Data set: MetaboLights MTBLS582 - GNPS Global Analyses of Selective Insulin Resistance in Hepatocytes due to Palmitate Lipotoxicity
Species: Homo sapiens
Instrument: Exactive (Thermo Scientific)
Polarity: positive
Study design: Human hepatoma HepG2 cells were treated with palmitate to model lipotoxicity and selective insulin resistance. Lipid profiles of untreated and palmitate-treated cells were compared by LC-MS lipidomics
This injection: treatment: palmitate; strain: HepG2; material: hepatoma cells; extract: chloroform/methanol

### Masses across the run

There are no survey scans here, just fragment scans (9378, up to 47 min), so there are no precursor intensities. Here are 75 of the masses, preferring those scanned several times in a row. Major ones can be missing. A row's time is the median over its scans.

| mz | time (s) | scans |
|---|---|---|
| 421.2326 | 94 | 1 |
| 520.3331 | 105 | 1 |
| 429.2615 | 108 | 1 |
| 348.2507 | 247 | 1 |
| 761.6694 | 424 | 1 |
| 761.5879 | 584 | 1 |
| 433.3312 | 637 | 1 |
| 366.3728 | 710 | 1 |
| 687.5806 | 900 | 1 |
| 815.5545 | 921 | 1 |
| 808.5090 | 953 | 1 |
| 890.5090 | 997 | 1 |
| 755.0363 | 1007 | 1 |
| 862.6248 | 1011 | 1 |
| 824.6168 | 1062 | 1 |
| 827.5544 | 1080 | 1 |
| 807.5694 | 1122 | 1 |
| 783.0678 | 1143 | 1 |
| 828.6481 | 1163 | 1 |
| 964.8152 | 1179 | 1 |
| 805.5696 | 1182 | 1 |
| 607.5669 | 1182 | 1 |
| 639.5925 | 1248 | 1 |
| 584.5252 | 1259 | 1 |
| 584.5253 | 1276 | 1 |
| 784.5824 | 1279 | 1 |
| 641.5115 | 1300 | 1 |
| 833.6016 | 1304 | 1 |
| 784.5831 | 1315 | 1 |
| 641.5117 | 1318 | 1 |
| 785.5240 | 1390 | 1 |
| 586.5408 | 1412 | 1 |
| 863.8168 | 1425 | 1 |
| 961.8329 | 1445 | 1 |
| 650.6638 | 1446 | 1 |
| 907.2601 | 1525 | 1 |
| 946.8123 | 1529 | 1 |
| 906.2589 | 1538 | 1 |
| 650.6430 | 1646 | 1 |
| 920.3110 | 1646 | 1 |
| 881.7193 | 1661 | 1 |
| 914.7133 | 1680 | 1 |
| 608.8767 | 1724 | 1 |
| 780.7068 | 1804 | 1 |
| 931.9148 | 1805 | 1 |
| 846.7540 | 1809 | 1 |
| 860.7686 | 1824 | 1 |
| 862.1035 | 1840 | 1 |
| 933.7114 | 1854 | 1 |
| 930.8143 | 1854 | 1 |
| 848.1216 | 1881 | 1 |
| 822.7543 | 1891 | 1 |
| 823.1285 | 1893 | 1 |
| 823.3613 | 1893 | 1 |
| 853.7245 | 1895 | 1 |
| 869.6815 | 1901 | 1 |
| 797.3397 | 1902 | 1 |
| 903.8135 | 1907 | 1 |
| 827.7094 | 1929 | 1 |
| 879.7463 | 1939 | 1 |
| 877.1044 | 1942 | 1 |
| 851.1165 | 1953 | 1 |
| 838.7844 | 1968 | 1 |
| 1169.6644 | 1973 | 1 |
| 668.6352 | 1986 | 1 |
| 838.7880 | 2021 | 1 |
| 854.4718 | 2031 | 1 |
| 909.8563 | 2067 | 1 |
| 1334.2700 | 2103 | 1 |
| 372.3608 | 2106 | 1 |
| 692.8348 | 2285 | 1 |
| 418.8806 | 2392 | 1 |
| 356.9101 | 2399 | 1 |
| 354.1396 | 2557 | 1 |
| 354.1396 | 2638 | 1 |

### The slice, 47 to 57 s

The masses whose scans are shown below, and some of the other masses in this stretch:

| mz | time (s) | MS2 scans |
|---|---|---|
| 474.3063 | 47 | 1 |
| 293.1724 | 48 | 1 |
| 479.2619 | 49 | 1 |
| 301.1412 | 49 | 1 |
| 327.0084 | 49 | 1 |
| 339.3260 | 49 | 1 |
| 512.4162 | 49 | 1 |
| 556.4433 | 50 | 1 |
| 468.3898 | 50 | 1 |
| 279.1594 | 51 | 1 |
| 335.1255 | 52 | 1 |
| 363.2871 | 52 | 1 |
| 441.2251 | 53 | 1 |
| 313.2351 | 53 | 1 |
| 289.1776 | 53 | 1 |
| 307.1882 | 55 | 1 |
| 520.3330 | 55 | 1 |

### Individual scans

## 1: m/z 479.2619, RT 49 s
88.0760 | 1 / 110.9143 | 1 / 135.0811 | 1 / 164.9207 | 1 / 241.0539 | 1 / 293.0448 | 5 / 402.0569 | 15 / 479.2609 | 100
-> Composition C24H40NaO8+; not identified further. Another ion of the same compound would help confirm this.

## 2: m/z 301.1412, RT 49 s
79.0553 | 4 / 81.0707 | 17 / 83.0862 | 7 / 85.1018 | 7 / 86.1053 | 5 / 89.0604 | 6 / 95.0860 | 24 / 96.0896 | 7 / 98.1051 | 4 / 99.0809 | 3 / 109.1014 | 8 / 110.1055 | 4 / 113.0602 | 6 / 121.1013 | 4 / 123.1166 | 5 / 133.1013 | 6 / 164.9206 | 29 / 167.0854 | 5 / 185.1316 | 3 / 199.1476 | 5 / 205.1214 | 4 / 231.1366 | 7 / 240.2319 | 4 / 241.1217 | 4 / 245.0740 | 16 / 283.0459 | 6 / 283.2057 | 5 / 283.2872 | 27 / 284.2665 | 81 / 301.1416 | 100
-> Composition C16H22NaO4+; not identified further. Another ion of the same compound would help confirm this.

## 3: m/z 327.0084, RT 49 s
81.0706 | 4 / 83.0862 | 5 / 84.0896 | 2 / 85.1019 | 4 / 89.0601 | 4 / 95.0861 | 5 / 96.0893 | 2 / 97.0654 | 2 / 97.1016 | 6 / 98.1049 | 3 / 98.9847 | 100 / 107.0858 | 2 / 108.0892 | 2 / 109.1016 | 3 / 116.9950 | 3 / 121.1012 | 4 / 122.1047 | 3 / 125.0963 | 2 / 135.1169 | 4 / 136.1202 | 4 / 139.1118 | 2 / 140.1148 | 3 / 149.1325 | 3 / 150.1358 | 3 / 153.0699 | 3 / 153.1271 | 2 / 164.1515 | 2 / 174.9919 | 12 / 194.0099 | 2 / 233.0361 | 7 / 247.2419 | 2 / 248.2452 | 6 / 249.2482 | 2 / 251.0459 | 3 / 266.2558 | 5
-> C9H19Cl3O4P+; most likely C9H18Cl3O4P as [M+H]+. No structure assigned.

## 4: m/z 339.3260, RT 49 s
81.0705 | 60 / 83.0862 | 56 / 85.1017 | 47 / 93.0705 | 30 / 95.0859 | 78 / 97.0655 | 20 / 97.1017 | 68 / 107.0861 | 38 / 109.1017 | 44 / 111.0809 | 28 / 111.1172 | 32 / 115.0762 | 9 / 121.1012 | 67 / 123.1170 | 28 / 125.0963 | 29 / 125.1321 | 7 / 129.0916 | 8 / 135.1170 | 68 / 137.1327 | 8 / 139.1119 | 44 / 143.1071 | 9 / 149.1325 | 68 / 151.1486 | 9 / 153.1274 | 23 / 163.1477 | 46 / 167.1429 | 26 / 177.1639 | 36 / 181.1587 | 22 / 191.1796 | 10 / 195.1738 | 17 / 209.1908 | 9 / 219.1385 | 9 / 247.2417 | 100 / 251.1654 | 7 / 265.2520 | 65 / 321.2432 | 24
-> Composition C22H43O2+; not identified further.
Peak assignments: 81.0705 C6H9+; 83.0862 C6H11+; 85.1017 C6H13+; 93.0705 C7H9+; 95.0859 C7H11+; 97.0655 C6H9O+; 97.1017 C7H13+; 107.0861 C8H11+; 109.1017 C8H13+; 111.0809 C7H11O+; 111.1172 C8H15+; 115.0762 C6H11O2+; 121.1012 C9H13+; 123.1170 C9H15+; 125.0963 C8H13O+; 125.1321 C9H17+; 129.0916 C7H13O2+; 135.1170 C10H15+; 137.1327 C10H17+; 139.1119 C9H15O+; 143.1071 C8H15O2+; 149.1325 C11H17+; 151.1486 C11H19+; 153.1274 C10H17O+; 167.1429 C11H19O+; 177.1639 C13H21+; 181.1587 C12H21O+; 209.1908 C14H25O+

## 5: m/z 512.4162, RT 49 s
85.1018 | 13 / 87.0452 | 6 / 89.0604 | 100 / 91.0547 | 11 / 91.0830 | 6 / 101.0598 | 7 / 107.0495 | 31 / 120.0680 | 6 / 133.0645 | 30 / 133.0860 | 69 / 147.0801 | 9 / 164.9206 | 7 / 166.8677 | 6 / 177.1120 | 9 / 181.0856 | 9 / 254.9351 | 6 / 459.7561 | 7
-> Best ion formula, uncertain: C26H58NO8+. The call may need more than this one scan.
Peak assignments: 85.1018 C6H13+; 87.0452 C4H7O2+; 89.0604 C4H9O2+; 91.0547 C7H7+; 101.0598 C5H9O2+; 107.0495 C7H7O+; 133.0645 C9H9O+; 133.0860 C6H13O3+; 147.0801 C10H11O+; 177.1120 C8H17O4+
Chance of each structure for C26H54O8 [M+NH4]+: Dodecylheptaglycol, CCCCCCCCCCCCOCCOCCOCCOCCOCCOCCOCCO, p=0.38; other, p=0.62

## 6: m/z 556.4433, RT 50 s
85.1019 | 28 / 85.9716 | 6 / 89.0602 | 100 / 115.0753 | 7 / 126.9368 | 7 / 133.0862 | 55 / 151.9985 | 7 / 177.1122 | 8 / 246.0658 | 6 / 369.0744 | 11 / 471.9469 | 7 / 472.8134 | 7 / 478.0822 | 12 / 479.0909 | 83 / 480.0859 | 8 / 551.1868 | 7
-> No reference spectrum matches. No formula scored well. Fragments with one fitting formula: 133.0862 C6H13O3+, 89.0602 C4H9O2+, 85.1019 C6H13+. Commonly read as 133.0862 (polyethylene glycol unit), 89.0602 (polyethylene glycol unit), though other structures fit.

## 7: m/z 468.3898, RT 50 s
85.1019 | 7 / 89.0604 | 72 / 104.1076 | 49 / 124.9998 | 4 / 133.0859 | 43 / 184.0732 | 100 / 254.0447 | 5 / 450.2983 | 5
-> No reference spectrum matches. No formula scored well. Fragments with one fitting formula: 104.1076 C5H14NO+, 89.0604 C4H9O2+, 85.1019 C6H13+. Commonly read as 104.1076 (choline), 89.0604 (polyethylene glycol unit), though other structures fit.

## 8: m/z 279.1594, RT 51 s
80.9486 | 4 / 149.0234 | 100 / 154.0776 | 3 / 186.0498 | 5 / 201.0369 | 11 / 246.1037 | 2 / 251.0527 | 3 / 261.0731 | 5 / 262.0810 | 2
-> C16H23O4+; most likely C16H22O4 as [M+H]+. No structure assigned.
Peak assignments: 149.0234 C8H5O3+
Chance of each structure for C16H22O4 [M+H]+: Diisobutyl phthalate, CC(C)COC(=O)c1ccccc1C(=O)OCC(C)C, p=0.10; Octyl hydrogen phthalate, CCCCCCCCOC(=O)c1ccccc1C(=O)O, p=0.07; Dibutyl phthalate, CCCCOC(=O)c1ccccc1C(=O)OCCCC, p=0.05; other, p=0.78

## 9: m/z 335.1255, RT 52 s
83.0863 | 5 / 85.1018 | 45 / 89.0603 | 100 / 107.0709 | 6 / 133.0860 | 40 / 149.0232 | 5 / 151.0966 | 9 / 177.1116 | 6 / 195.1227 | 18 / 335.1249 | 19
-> [M+Na]+ of C19H20O4; a weak lead is c1cc(OCC2CO2)ccc1Cc1ccc(OCC2CO2)cc1 or something close to it. Likely class: Benzene and substituted derivatives. Another ion of the same compound would help confirm this.
Peak assignments: 83.0863 C6H11+; 85.1018 C6H13+; 107.0709 C4H11O3+; 149.0232 C8H5O3+; 335.1249 C19H20NaO4+ precursor

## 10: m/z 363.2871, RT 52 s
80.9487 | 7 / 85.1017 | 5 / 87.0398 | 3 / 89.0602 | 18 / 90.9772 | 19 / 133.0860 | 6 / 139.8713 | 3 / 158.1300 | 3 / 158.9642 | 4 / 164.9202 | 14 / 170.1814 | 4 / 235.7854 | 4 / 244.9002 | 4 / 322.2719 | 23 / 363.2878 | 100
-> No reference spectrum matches. No formula scored well. Fragments with one fitting formula: 89.0602 C4H9O2+, 85.1017 C6H13+. Commonly read as 89.0602 (polyethylene glycol unit), though other structures fit.

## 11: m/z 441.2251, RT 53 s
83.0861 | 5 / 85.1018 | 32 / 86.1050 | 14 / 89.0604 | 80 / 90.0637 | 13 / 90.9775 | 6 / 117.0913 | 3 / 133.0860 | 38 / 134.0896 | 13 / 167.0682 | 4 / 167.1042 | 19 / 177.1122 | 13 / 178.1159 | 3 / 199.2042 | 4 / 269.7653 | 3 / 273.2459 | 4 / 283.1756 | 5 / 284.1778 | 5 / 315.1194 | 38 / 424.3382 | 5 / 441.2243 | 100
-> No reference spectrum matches. No formula scored well. Fragments with one fitting formula: 89.0604 C4H9O2+, 85.1018 C6H13+, 83.0861 C6H11+. Commonly read as 89.0604 (polyethylene glycol unit), though other structures fit.

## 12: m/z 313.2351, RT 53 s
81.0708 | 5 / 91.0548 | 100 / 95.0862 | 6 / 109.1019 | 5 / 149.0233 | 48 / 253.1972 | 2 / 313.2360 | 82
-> C16H34NaO4+; most likely C16H34O4 as [M+Na]+. No structure assigned. Another ion of the same compound would help confirm this.
Peak assignments: 81.0708 C6H9+; 91.0548 C7H7+; 95.0862 C7H11+; 109.1019 C8H13+; 313.2360 C16H34NaO4+ precursor

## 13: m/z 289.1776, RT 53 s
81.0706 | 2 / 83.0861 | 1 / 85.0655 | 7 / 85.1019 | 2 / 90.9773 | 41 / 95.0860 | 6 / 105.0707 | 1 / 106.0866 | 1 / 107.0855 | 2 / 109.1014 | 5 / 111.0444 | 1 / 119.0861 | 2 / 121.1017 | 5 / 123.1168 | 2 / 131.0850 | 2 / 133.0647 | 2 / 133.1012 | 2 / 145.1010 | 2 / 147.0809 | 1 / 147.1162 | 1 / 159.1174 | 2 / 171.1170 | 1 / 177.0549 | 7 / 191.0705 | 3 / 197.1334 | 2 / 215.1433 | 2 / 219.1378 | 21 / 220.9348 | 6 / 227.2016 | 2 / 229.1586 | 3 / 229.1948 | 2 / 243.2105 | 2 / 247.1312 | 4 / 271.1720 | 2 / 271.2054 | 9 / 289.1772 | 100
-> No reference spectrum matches. No formula scored well. Losses from the precursor: C3H6 to 247.1312. Fragments with one fitting formula: 121.1017 C9H13+, 109.1014 C8H13+, 107.0855 C8H11+, 95.0860 C7H11+, 85.0655 C5H9O+.

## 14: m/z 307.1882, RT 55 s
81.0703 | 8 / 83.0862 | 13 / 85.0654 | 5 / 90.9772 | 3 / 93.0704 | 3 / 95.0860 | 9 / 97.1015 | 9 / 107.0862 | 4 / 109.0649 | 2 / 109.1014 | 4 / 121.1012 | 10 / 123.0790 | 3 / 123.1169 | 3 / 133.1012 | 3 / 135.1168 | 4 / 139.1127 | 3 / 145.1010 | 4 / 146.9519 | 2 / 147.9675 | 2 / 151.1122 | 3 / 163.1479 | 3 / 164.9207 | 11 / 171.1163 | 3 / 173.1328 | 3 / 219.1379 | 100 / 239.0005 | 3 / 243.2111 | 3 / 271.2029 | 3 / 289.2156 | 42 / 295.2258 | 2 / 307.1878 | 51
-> Best ion formula, uncertain: C16H28NaO4+. The call may need more than this one scan.
Peak assignments: 81.0703 C6H9+; 83.0862 C6H11+; 85.0654 C5H9O+; 95.0860 C7H11+; 97.1015 C7H13+; 107.0862 C8H11+; 109.1014 C8H13+; 121.1012 C9H13+; 135.1168 C10H15+; 219.1379 C14H19O2+; 307.1878 C16H28NaO4+ precursor

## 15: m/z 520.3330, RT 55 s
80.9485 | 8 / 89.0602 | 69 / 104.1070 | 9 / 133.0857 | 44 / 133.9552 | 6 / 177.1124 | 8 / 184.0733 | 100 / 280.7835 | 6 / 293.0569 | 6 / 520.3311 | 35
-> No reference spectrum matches. No formula scored well. Fragments with one fitting formula: 104.1070 C5H14NO+, 89.0602 C4H9O2+. Commonly read as 89.0602 (polyethylene glycol unit), though other structures fit.

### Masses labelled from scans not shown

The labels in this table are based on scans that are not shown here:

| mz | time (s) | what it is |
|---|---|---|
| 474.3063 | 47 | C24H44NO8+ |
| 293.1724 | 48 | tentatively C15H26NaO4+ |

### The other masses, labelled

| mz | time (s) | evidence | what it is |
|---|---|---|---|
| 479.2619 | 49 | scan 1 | probably C24H40NaO8+ |
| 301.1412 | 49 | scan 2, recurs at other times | probably C16H22NaO4+ (perhaps background, or a peak's tail) |
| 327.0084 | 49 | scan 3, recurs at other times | probably C9H18Cl3O4P [M+H]+ (perhaps background, or a peak's tail) |
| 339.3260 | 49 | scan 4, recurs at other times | C22H43O2+ (perhaps background, or a peak's tail) |
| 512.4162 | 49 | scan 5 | tentatively C26H58NO8+ |
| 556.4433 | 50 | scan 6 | no label |
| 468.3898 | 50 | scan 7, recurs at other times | no label (perhaps background, or a peak's tail) |
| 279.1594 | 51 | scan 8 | probably C16H22O4 [M+H]+ |
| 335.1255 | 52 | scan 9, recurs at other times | tentatively c1cc(OCC2CO2)ccc1Cc1ccc(OCC2CO2)cc1 or an isomer, C19H20O4 [M+Na]+, usually a lab contaminant (perhaps background, or a peak's tail) |
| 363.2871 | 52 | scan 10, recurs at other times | no label (perhaps background, or a peak's tail) |
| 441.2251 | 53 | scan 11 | no label |
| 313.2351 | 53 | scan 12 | probably C16H34O4 [M+Na]+ |
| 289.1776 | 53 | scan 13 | no label |
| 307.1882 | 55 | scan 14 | tentatively C16H28NaO4+ |
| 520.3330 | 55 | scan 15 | no label |